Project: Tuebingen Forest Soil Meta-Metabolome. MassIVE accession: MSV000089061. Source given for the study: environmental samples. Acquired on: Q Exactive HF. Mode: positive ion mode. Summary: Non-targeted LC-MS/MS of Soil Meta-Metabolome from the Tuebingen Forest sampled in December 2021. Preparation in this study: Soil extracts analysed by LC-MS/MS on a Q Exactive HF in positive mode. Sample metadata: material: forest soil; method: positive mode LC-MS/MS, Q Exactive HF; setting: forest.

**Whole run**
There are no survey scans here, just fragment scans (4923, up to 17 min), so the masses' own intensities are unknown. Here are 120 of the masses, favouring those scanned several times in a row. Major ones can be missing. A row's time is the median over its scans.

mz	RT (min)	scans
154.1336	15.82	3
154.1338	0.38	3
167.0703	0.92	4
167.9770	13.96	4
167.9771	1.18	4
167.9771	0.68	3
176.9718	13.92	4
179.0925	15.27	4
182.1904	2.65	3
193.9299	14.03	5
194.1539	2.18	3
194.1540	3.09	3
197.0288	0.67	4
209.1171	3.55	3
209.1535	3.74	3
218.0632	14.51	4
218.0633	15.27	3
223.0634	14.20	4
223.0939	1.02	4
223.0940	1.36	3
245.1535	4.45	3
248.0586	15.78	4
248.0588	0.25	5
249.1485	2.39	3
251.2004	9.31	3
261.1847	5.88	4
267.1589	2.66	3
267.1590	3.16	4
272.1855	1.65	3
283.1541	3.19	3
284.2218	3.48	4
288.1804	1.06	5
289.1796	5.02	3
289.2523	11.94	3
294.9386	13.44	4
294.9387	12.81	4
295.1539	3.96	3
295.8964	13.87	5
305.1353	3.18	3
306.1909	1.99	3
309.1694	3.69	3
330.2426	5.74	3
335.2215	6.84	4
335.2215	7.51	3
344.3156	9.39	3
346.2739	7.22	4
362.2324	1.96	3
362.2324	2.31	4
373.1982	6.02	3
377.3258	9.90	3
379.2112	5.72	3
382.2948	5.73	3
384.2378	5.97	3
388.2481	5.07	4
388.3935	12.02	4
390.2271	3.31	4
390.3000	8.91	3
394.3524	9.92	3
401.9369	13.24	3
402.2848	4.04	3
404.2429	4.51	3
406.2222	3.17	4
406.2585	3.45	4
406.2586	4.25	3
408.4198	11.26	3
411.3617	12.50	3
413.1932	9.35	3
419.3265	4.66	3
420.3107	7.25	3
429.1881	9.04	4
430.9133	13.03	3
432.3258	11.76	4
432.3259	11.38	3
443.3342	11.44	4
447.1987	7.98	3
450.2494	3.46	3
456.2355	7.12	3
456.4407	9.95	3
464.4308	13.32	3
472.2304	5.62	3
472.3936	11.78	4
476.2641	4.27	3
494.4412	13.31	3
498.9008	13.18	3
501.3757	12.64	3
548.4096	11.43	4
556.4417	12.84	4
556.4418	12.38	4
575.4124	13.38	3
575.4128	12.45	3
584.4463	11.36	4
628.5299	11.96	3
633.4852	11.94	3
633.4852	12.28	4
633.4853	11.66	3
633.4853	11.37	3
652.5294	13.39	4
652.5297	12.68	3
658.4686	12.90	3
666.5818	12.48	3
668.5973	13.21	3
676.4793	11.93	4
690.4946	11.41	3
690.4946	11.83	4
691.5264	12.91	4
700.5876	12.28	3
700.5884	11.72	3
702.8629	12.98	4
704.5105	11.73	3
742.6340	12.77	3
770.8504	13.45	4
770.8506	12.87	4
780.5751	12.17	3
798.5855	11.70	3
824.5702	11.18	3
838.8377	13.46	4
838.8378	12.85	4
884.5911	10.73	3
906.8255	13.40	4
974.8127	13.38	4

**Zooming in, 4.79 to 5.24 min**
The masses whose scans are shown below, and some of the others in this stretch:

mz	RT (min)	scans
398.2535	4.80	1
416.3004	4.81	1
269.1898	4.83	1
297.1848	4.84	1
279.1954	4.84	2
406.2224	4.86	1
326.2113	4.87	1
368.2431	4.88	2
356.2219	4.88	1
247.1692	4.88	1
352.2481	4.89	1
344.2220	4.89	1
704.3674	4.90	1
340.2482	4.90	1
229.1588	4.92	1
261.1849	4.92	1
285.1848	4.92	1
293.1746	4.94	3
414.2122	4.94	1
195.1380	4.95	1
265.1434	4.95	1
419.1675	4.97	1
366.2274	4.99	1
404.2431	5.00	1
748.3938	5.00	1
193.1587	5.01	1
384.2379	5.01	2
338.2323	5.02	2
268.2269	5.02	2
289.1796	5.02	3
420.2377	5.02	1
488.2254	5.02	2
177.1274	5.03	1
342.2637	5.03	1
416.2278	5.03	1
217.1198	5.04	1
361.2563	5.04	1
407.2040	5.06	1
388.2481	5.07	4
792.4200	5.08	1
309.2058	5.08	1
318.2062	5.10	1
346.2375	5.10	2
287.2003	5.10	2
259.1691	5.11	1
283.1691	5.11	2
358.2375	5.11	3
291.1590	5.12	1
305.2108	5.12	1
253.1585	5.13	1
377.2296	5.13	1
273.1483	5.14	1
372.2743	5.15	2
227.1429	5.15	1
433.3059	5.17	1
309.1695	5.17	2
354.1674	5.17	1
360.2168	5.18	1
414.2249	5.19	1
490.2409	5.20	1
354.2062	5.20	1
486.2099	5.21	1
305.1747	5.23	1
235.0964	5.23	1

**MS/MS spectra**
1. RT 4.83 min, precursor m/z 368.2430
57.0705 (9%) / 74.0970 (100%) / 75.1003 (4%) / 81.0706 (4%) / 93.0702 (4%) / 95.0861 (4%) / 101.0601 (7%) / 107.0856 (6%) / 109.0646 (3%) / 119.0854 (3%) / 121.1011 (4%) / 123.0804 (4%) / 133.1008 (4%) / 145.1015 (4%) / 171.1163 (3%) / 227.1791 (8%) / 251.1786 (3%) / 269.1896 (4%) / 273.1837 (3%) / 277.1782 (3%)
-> Composition C20H34NO5+; not identified further.
Peak assignments: 269.1896: C19H25O+; 227.1791: C17H23+; 107.0856: C8H11+; 101.0601: C5H9O2+; 95.0861: C7H11+; 93.0702: C7H9+; 57.0705: C4H9+

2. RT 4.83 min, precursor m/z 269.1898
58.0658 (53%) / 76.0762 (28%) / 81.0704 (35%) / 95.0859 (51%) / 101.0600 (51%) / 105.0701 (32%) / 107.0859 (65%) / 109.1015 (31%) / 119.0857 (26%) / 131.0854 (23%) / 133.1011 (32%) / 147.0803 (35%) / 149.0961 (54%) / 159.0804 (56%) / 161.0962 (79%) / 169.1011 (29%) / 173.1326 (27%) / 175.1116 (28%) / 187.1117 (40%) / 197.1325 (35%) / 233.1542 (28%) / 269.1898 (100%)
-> Ion formula probably C19H25O+.
Peak assignments: 269.1898: C19H25O+ (precursor); 197.1325: C15H17+ loss of C4H8O; 187.1117: C13H15O+ loss of C6H10; 175.1116: C12H15O+ loss of C7H10; 169.1011: C13H13+; 161.0962: C11H13O+; 159.0804: C11H11O+; 149.0961: C10H13O+; 119.0857: C9H11+; 109.1015: C8H13+; 107.0859: C8H11+; 105.0701: C8H9+; 95.0859: C7H11+; 81.0704: C6H9+

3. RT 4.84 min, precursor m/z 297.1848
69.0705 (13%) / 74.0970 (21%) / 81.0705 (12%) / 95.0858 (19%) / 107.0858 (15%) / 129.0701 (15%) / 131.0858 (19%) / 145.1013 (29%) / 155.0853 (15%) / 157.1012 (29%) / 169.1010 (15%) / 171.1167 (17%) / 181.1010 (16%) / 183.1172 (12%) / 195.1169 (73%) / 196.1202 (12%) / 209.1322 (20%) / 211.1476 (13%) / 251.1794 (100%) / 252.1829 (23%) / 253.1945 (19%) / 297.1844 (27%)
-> Composition C20H25O2+; not identified further.
Peak assignments: 297.1844: C20H25O2+ (precursor); 253.1945: C19H25+ loss of CO2; 251.1794: C19H23+ loss of CH2O2; 211.1476: C16H19+ loss of C4H6O2; 209.1322: C16H17+ loss of C4H8O2; 195.1169: C15H15+; 183.1172: C14H15+; 181.1010: C14H13+; 169.1010: C13H13+; 155.0853: C12H11+; 129.0701: C10H9+; 107.0858: C8H11+; 95.0858: C7H11+; 81.0705: C6H9+; 69.0705: C5H9+

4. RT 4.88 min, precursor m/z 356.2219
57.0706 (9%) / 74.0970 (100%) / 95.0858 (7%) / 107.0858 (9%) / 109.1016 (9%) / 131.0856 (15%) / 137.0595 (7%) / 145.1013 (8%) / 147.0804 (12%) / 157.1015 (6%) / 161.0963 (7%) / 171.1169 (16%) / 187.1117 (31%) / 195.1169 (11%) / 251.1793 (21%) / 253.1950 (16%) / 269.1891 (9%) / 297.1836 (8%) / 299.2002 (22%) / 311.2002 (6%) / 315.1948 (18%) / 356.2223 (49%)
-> Ion formula probably C22H30NO3+.
Peak assignments: 356.2223: C22H30NO3+ (precursor); 311.2002: C21H27O2+ loss of CH3NO; 299.2002: C20H27O2+ loss of C2H3NO; 253.1950: C19H25+; 251.1793: C19H23+; 195.1169: C15H15+; 187.1117: C13H15O+; 161.0963: C11H13O+; 137.0595: C8H9O2+; 109.1016: C8H13+; 107.0858: C8H11+; 95.0858: C7H11+; 74.0970: C4H12N+; 57.0706: C4H9+

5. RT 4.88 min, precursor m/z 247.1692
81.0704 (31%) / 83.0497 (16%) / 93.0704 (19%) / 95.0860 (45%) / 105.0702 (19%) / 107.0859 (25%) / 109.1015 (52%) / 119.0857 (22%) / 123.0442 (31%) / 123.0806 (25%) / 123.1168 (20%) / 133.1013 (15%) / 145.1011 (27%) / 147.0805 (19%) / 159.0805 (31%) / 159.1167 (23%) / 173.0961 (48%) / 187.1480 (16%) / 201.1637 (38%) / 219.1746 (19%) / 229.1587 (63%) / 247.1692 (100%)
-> Composition C16H23O2+; not identified further. Possibly formed in the source.
Peak assignments: 247.1692: C16H23O2+ (precursor); 229.1587: C16H21O+ loss of H2O; 219.1746: C15H23O+ loss of CO; 201.1637: C15H21+ loss of CH2O2; 187.1480: C14H19+ loss of C2H4O2; 173.0961: C12H13O+ loss of C4H10O; 159.0805: C11H11O+ loss of C5H12O; 123.0806: C8H11O+; 123.0442: C7H7O2+; 119.0857: C9H11+; 109.1015: C8H13+; 107.0859: C8H11+; 105.0702: C8H9+; 95.0860: C7H11+; 93.0704: C7H9+; 83.0497: C5H7O+; 81.0704: C6H9+

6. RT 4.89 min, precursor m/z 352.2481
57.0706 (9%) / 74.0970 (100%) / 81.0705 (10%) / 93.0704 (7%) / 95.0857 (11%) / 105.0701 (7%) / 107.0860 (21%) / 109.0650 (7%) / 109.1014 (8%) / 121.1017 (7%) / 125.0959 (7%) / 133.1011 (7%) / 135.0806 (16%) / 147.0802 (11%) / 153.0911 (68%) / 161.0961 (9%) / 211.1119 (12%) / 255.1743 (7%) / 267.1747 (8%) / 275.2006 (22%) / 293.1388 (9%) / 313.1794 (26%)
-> Ion formula probably C20H34NO4+.
Peak assignments: 275.2006: C18H27O2+ loss of C2H7NO2; 267.1747: C19H23O+; 255.1743: C18H23O+; 161.0961: C11H13O+; 153.0911: C9H13O2+; 135.0806: C9H11O+; 125.0959: C8H13O+; 109.1014: C8H13+; 109.0650: C7H9O+; 107.0860: C8H11+; 105.0701: C8H9+; 95.0857: C7H11+; 93.0704: C7H9+; 81.0705: C6H9+; 57.0706: C4H9+

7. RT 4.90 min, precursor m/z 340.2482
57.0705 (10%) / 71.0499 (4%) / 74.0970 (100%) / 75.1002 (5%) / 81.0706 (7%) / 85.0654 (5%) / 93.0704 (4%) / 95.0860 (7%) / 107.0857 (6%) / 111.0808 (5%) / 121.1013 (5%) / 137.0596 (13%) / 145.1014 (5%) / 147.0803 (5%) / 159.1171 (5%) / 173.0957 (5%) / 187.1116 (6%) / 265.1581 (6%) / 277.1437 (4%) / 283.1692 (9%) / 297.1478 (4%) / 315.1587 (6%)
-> Composition C19H34NO4+; not identified further.
Peak assignments: 187.1116: C13H15O+; 173.0957: C12H13O+; 137.0596: C8H9O2+; 111.0808: C7H11O+; 107.0857: C8H11+; 95.0860: C7H11+; 93.0704: C7H9+; 85.0654: C5H9O+; 81.0706: C6H9+; 57.0705: C4H9+

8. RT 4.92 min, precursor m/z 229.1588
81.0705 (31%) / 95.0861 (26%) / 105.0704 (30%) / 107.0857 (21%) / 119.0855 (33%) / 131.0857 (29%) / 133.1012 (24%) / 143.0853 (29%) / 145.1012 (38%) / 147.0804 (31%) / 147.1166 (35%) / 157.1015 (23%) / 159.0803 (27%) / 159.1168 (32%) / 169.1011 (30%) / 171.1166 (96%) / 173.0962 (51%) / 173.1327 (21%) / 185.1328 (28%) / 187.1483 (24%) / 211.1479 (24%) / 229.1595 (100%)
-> Composition C16H21O+; not identified further.
Peak assignments: 229.1595: C16H21O+ (precursor); 211.1479: C16H19+ loss of H2O; 187.1483: C14H19+ loss of C2H2O; 185.1328: C14H17+ loss of C2H4O; 173.0962: C12H13O+ loss of C4H8; 169.1011: C13H13+ loss of C3H8O; 159.0803: C11H11O+ loss of C5H10; 143.0853: C11H11+ loss of C5H10O; 119.0855: C9H11+; 107.0857: C8H11+; 105.0704: C8H9+; 95.0861: C7H11+; 81.0705: C6H9+

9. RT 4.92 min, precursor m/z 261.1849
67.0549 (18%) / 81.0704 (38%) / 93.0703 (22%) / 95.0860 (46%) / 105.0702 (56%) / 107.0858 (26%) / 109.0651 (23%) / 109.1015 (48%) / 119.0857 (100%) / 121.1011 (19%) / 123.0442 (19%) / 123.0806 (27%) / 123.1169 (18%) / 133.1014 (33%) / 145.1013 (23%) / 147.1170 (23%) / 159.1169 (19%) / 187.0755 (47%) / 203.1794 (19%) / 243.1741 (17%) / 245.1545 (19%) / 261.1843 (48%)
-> Composition C17H25O2+; not identified further.
Peak assignments: 261.1843: C17H25O2+ (precursor); 245.1545: C16H21O2+ loss of CH4; 243.1741: C17H23O+ loss of H2O; 203.1794: C15H23+ loss of C2H2O2; 123.0806: C8H11O+; 123.0442: C7H7O2+; 119.0857: C9H11+; 109.1015: C8H13+; 109.0651: C7H9O+; 107.0858: C8H11+; 105.0702: C8H9+; 95.0860: C7H11+; 93.0703: C7H9+; 81.0704: C6H9+; 67.0549: C5H7+

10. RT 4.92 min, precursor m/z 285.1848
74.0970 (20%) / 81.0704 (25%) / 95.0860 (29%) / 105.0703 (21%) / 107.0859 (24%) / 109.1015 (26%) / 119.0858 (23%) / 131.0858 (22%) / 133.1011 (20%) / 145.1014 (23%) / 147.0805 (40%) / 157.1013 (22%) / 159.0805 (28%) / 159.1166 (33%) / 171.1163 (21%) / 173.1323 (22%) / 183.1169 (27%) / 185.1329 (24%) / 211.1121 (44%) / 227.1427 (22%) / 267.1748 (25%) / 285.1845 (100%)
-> Composition C19H25O2+; not identified further.
Peak assignments: 285.1845: C19H25O2+ (precursor); 267.1748: C19H23O+ loss of H2O; 227.1427: C16H19O+ loss of C3H6O; 211.1121: C15H15O+ loss of C4H10O; 185.1329: C14H17+; 183.1169: C14H15+; 159.0805: C11H11O+; 119.0858: C9H11+; 109.1015: C8H13+; 107.0859: C8H11+; 105.0703: C8H9+; 95.0860: C7H11+; 81.0704: C6H9+

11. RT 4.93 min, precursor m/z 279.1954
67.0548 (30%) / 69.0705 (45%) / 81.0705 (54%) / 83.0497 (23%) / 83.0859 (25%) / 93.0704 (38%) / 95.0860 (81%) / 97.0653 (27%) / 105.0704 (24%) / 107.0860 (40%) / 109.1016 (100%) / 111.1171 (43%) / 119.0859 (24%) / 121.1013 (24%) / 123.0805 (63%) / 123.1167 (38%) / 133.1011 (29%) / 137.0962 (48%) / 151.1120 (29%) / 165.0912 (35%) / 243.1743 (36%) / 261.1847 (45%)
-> C17H27O3+; most likely C17H26O3 as [M+H]+. No structure assigned.
Peak assignments: 261.1847: C17H25O2+ loss of H2O; 243.1743: C17H23O+ loss of 2 H2O; 165.0912: C10H13O2+; 151.1120: C10H15O+; 137.0962: C9H13O+; 123.0805: C8H11O+; 119.0859: C9H11+; 111.1171: C8H15+; 109.1016: C8H13+; 107.0860: C8H11+; 105.0704: C8H9+; 97.0653: C6H9O+; 95.0860: C7H11+; 93.0704: C7H9+; 83.0859: C6H11+; 83.0497: C5H7O+; 81.0705: C6H9+; 69.0705: C5H9+; 67.0548: C5H7+

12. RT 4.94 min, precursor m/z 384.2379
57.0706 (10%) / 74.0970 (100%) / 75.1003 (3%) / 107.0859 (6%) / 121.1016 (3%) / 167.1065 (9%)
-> Composition C20H34NO6+; not identified further.
Peak assignments: 167.1065: C10H15O2+; 107.0859: C8H11+; 57.0706: C4H9+

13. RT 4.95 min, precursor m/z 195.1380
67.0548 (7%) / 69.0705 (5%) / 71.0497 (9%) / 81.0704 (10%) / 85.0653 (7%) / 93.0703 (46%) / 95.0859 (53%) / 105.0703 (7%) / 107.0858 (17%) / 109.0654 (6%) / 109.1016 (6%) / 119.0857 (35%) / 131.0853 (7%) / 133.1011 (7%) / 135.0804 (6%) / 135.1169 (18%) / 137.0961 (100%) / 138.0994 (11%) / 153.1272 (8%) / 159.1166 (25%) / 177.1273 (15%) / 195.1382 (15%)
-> Composition C12H19O2+; not identified further.
Peak assignments: 195.1382: C12H19O2+ (precursor); 177.1273: C12H17O+ loss of H2O; 153.1272: C10H17O+ loss of C2H2O; 137.0961: C9H13O+ loss of C3H6O; 135.0804: C9H11O+ loss of C3H8O; 119.0857: C9H11+ loss of C3H8O2; 109.1016: C8H13+ loss of C4H6O2; 109.0654: C7H9O+ loss of C5H10O; 107.0858: C8H11+ loss of C4H8O2; 105.0703: C8H9+ loss of C4H10O2; 95.0859: C7H11+; 93.0703: C7H9+; 85.0653: C5H9O+; 81.0704: C6H9+; 71.0497: C4H7O+; 69.0705: C5H9+; 67.0548: C5H7+

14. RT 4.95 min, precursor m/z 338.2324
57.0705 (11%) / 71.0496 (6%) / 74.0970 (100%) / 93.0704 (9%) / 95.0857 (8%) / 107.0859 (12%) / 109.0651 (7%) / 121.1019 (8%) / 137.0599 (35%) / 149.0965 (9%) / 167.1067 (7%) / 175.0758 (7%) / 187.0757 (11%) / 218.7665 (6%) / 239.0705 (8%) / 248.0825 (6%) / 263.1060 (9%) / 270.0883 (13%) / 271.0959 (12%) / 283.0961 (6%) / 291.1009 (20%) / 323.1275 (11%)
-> Composition C19H32NO4+; not identified further.
Peak assignments: 175.0758: C11H11O2+; 167.1067: C10H15O2+; 149.0965: C10H13O+; 137.0599: C8H9O2+; 109.0651: C7H9O+; 107.0859: C8H11+; 95.0857: C7H11+; 93.0704: C7H9+; 71.0496: C4H7O+; 57.0705: C4H9+

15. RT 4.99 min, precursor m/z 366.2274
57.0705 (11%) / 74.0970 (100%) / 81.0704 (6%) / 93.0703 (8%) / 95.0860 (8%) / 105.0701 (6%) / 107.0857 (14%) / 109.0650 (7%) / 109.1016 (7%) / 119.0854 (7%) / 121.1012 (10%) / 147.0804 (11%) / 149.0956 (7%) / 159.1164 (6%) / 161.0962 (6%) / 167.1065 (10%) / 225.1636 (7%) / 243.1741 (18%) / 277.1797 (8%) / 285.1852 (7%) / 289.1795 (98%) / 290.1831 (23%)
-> Composition C20H32NO5+; not identified further.
Peak assignments: 289.1795: C18H25O3+ loss of C2H7NO2; 285.1852: C19H25O2+; 277.1797: C17H25O3+ loss of C3H7NO2; 243.1741: C17H23O+; 225.1636: C17H21+; 167.1065: C10H15O2+; 161.0962: C11H13O+; 149.0956: C10H13O+; 119.0854: C9H11+; 109.1016: C8H13+; 109.0650: C7H9O+; 107.0857: C8H11+; 105.0701: C8H9+; 95.0860: C7H11+; 93.0703: C7H9+; 81.0704: C6H9+; 57.0705: C4H9+

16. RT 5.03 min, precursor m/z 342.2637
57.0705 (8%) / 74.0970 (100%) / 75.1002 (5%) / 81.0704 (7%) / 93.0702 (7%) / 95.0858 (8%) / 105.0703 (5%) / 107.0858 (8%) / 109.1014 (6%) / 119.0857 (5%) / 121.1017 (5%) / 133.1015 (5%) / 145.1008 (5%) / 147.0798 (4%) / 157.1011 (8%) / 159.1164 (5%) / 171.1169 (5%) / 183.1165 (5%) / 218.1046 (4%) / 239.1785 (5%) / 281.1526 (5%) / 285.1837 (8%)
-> Composition C19H36NO4+; not identified further.
Peak assignments: 183.1165: C14H15+; 119.0857: C9H11+; 109.1014: C8H13+; 107.0858: C8H11+; 105.0703: C8H9+; 95.0858: C7H11+; 93.0702: C7H9+; 81.0704: C6H9+; 57.0705: C4H9+

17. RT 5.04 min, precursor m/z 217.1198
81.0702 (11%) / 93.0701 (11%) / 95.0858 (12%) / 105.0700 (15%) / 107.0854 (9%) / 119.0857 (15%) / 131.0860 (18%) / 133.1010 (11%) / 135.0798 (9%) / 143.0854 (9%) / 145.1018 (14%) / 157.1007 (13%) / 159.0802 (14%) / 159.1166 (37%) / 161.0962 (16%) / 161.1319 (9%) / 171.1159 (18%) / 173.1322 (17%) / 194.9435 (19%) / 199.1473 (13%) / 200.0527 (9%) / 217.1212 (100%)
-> Composition C14H17O2+; not identified further.
Peak assignments: 217.1212: C14H17O2+ (precursor); 161.1319: C12H17+ loss of C2O2; 161.0962: C11H13O+ loss of C3H4O; 159.0802: C11H11O+ loss of C3H6O; 143.0854: C11H11+ loss of C3H6O2; 135.0798: C9H11O+ loss of C5H6O; 119.0857: C9H11+ loss of C5H6O2; 107.0854: C8H11+; 105.0700: C8H9+; 95.0858: C7H11+; 93.0701: C7H9+; 81.0702: C6H9+

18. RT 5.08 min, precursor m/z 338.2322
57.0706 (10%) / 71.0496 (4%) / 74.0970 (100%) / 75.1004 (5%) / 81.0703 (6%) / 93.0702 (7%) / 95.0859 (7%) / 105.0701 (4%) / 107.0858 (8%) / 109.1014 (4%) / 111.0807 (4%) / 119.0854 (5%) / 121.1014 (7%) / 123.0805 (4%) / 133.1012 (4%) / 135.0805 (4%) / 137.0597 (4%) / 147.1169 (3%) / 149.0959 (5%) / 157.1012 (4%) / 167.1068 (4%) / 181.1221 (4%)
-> Composition C19H32NO4+; not identified further.
Peak assignments: 181.1221: C11H17O2+; 149.0959: C10H13O+; 137.0597: C8H9O2+; 119.0854: C9H11+; 107.0858: C8H11+; 95.0859: C7H11+; 93.0702: C7H9+; 81.0703: C6H9+; 57.0706: C4H9+

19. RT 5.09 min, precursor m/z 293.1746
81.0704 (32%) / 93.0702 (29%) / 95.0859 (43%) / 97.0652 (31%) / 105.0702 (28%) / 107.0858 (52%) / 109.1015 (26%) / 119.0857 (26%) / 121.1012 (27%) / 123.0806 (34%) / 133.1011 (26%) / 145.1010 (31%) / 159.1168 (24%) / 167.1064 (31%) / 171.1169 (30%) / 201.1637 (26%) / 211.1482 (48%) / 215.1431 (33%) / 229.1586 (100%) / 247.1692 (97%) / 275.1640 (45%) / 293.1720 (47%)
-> Composition C17H25O4+; not identified further.
Peak assignments: 293.1720: C17H25O4+ (precursor); 275.1640: C17H23O3+ loss of H2O; 247.1692: C16H23O2+ loss of CH2O2; 229.1586: C16H21O+ loss of CH2O2 + H2O; 215.1431: C15H19O+ loss of C2H6O3; 211.1482: C16H19+; 201.1637: C15H21+ loss of C2H4O4; 167.1064: C10H15O2+; 123.0806: C8H11O+; 119.0857: C9H11+; 109.1015: C8H13+; 107.0858: C8H11+; 105.0702: C8H9+; 97.0652: C6H9O+; 95.0859: C7H11+; 93.0702: C7H9+; 81.0704: C6H9+

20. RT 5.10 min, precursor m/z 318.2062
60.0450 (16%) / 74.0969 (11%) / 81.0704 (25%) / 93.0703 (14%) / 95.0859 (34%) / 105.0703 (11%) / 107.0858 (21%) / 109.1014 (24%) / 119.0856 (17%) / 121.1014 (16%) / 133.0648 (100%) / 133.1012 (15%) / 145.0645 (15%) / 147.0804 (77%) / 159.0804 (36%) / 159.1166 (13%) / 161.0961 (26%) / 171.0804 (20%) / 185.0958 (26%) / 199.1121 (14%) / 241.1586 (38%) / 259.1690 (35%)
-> Composition C19H28NO3+; not identified further.
Peak assignments: 259.1690: C17H23O2+ loss of C2H5NO; 241.1586: C17H21O+ loss of C2H7NO2; 199.1121: C14H15O+; 185.0958: C13H13O+; 171.0804: C12H11O+; 161.0961: C11H13O+; 159.0804: C11H11O+; 145.0645: C10H9O+; 133.0648: C9H9O+; 119.0856: C9H11+; 109.1014: C8H13+; 107.0858: C8H11+; 105.0703: C8H9+; 95.0859: C7H11+; 93.0703: C7H9+; 81.0704: C6H9+

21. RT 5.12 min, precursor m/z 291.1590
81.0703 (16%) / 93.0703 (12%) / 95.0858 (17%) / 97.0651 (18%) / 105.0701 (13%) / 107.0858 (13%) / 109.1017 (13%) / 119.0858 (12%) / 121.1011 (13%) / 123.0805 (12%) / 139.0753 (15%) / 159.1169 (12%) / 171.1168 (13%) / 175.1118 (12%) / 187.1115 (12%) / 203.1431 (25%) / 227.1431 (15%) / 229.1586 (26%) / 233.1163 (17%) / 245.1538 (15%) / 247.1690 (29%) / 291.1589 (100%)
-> C17H23O4+; most likely C17H22O4 as [M+H]+. No structure assigned.
Peak assignments: 291.1589: C17H23O4+ (precursor); 247.1690: C16H23O2+ loss of CO2; 245.1538: C16H21O2+ loss of CH2O2; 229.1586: C16H21O+ loss of CH2O3; 227.1431: C16H19O+ loss of CH2O2 + H2O; 203.1431: C14H19O+ loss of C3H4O3; 187.1115: C13H15O+; 175.1118: C12H15O+; 139.0753: C8H11O2+; 123.0805: C8H11O+; 119.0858: C9H11+; 109.1017: C8H13+; 107.0858: C8H11+; 105.0701: C8H9+; 97.0651: C6H9O+; 95.0858: C7H11+; 93.0703: C7H9+; 81.0703: C6H9+

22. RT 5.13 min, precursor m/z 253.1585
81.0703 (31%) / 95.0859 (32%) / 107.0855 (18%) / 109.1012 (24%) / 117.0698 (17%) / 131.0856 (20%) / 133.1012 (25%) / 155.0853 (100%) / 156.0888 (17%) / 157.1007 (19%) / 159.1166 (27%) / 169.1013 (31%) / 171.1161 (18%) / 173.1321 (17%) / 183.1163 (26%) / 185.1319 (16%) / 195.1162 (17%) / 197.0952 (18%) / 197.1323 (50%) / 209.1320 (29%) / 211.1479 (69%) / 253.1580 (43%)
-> Ion formula probably C18H21O+.
Peak assignments: 253.1580: C18H21O+ (precursor); 211.1479: C16H19+ loss of C2H2O; 209.1320: C16H17+ loss of C2H4O; 197.1323: C15H17+ loss of C3H4O; 195.1162: C15H15+ loss of C3H6O; 185.1319: C14H17+ loss of C4H4O; 183.1163: C14H15+ loss of C4H6O; 169.1013: C13H13+ loss of C5H8O; 155.0853: C12H11+ loss of C6H10O; 117.0698: C9H9+; 109.1012: C8H13+; 107.0855: C8H11+; 95.0859: C7H11+; 81.0703: C6H9+

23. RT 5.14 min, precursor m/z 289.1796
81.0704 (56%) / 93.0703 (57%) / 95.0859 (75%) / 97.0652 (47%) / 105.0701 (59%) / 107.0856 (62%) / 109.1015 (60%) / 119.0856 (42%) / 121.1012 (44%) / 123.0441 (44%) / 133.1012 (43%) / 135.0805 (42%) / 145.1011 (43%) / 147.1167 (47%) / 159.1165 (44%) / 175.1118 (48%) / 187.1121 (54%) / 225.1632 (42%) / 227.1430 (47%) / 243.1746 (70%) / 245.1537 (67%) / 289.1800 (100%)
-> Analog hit: 11-Ketotestosterone | CC12CCC(=O)C=C1CCC1C2C(=O)CC2(C)C(O)CCC12 | [M+H]+ | delta -14.0157 | -CH2. Likely C18H24O3, observed as [M+H]+. The formula is firmer than the structure.
Peak assignments: 289.1800: C18H25O3+ (precursor); 245.1537: C16H21O2+ loss of C2H4O; 227.1430: C16H19O+ loss of C2H6O2; 187.1121: C13H15O+; 175.1118: C12H15O+; 135.0805: C9H11O+; 119.0856: C9H11+; 107.0856: C8H11+; 105.0701: C8H9+; 97.0652: C6H9O+; 95.0859: C7H11+; 93.0703: C7H9+; 81.0704: C6H9+

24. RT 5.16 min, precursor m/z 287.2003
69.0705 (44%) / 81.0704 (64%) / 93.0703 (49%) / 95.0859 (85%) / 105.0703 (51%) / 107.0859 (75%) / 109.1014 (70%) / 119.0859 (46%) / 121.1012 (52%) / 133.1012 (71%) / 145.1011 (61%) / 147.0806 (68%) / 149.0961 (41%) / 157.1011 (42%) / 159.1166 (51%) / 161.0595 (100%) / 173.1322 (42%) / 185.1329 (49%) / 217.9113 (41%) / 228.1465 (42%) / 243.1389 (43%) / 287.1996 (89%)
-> Composition C19H27O2+; not identified further.
Peak assignments: 287.1996: C19H27O2+ (precursor); 243.1389: C16H19O2+ loss of C3H8; 185.1329: C14H17+; 161.0595: C10H9O2+; 149.0961: C10H13O+; 119.0859: C9H11+; 109.1014: C8H13+; 107.0859: C8H11+; 105.0703: C8H9+; 95.0859: C7H11+; 93.0703: C7H9+; 81.0704: C6H9+; 69.0705: C5H9+

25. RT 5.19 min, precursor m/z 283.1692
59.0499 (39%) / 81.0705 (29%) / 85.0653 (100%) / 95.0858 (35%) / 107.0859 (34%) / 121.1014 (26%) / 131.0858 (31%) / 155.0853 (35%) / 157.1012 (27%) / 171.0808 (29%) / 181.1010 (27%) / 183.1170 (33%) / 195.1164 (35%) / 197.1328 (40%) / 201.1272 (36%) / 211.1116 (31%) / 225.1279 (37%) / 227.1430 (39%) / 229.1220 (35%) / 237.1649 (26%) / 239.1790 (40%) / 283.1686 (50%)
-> Composition C19H23O2+; not identified further.
Peak assignments: 283.1686: C19H23O2+ (precursor); 239.1790: C18H23+ loss of CO2; 237.1649: C18H21+ loss of CH2O2; 229.1220: C15H17O2+ loss of C4H6; 227.1430: C16H19O+ loss of C3H4O; 225.1279: C16H17O+ loss of C3H6O; 211.1116: C15H15O+ loss of C4H8O; 201.1272: C14H17O+ loss of C5H6O; 197.1328: C15H17+ loss of C4H6O2; 195.1164: C15H15+ loss of C4H8O2; 183.1170: C14H15+; 181.1010: C14H13+; 171.0808: C12H11O+; 155.0853: C12H11+; 107.0859: C8H11+; 95.0858: C7H11+; 85.0653: C5H9O+; 81.0705: C6H9+; 59.0499: C3H7O+

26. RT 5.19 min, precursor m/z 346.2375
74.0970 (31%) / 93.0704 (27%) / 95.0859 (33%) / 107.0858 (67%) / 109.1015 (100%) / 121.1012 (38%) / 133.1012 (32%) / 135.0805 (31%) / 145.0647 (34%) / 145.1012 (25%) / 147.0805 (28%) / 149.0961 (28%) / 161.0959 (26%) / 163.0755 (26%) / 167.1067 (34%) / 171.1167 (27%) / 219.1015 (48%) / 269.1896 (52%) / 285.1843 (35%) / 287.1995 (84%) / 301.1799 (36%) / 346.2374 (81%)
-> Composition C21H32NO3+; not identified further.
Peak assignments: 346.2374: C21H32NO3+ (precursor); 301.1799: C19H25O3+ loss of C2H7N; 269.1896: C19H25O+ loss of C2H7NO2; 219.1015: C13H15O3+; 167.1067: C10H15O2+; 163.0755: C10H11O2+; 161.0959: C11H13O+; 149.0961: C10H13O+; 145.0647: C10H9O+; 135.0805: C9H11O+; 109.1015: C8H13+; 107.0858: C8H11+; 95.0859: C7H11+; 93.0704: C7H9+

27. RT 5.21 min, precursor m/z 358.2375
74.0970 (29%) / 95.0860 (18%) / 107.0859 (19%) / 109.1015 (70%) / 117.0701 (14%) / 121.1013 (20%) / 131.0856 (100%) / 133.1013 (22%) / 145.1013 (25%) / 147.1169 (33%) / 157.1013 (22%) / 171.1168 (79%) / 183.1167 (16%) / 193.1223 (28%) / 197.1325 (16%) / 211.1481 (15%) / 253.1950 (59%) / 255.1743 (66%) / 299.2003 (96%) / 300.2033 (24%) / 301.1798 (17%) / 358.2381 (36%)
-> C22H32NO3+; most likely C22H31NO3 as [M+H]+. No structure assigned.
Peak assignments: 358.2381: C22H32NO3+ (precursor); 301.1798: C19H25O3+ loss of C3H7N; 299.2003: C20H27O2+ loss of C2H5NO; 255.1743: C18H23O+; 253.1950: C19H25+; 211.1481: C16H19+; 197.1325: C15H17+; 193.1223: C12H17O2+; 183.1167: C14H15+; 117.0701: C9H9+; 109.1015: C8H13+; 107.0859: C8H11+; 95.0860: C7H11+; 74.0970: C4H12N+

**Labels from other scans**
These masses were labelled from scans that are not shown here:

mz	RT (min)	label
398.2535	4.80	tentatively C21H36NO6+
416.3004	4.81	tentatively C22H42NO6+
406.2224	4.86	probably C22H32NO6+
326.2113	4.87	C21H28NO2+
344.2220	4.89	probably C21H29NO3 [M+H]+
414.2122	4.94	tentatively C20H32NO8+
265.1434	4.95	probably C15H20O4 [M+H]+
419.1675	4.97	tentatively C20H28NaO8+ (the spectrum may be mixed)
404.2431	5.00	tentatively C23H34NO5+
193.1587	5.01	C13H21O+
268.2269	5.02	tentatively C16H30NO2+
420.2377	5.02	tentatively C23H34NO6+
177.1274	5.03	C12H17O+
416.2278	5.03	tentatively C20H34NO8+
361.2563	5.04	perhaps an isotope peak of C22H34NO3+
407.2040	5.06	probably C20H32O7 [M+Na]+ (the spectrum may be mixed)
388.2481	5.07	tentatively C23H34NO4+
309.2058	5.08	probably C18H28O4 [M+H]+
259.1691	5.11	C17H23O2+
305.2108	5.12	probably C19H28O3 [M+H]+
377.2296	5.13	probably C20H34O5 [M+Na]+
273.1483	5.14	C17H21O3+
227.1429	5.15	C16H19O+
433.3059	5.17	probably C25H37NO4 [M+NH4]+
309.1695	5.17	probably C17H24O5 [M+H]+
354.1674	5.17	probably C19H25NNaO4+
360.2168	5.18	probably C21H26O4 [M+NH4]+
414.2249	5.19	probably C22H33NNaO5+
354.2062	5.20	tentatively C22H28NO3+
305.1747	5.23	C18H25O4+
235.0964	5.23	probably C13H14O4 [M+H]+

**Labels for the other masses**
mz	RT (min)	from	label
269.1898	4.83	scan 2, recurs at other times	tentatively C19H25O+ (perhaps background, or a peak's tail)
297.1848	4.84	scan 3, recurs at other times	C20H25O2+ (perhaps background, or a peak's tail)
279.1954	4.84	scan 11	probably C17H26O3 [M+H]+
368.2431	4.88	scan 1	C20H34NO5+
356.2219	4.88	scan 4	tentatively C22H30NO3+
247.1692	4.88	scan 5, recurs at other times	C16H23O2+ (perhaps background, or a peak's tail)
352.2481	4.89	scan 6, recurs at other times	tentatively C20H34NO4+ (perhaps background, or a peak's tail)
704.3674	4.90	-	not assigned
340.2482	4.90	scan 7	C19H34NO4+
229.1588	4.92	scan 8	C16H21O+
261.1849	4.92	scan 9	C17H25O2+
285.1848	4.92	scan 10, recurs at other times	C19H25O2+ (perhaps background, or a peak's tail)
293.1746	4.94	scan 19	C17H25O4+
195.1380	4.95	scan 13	C12H19O2+
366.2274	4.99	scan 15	C20H32NO5+
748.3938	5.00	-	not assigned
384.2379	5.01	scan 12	C20H34NO6+
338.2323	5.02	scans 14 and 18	C19H32NO4+
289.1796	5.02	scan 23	probably C18H24O3 [M+H]+
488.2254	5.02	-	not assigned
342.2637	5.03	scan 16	C19H36NO4+
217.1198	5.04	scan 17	C14H17O2+
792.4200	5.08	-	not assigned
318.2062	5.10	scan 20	C19H28NO3+
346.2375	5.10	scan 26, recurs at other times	C21H32NO3+ (perhaps background, or a peak's tail)
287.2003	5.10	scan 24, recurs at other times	C19H27O2+ (perhaps background, or a peak's tail)
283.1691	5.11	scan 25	C19H23O2+
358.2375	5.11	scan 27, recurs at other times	probably C22H31NO3 [M+H]+ (perhaps background, or a peak's tail)
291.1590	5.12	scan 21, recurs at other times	probably C17H22O4 [M+H]+ (perhaps background, or a peak's tail)
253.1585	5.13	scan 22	tentatively C18H21O+
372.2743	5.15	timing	probably [M+NH4]+ of the molecule that gives 377.2296 (C20H34O5)
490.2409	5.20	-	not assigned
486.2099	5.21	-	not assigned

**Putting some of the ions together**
- At 5.13 min, 2 masses probably come from one molecule, C20H34O5: 377.2296 [M+Na]+ and 372.2743 [M+NH4]+.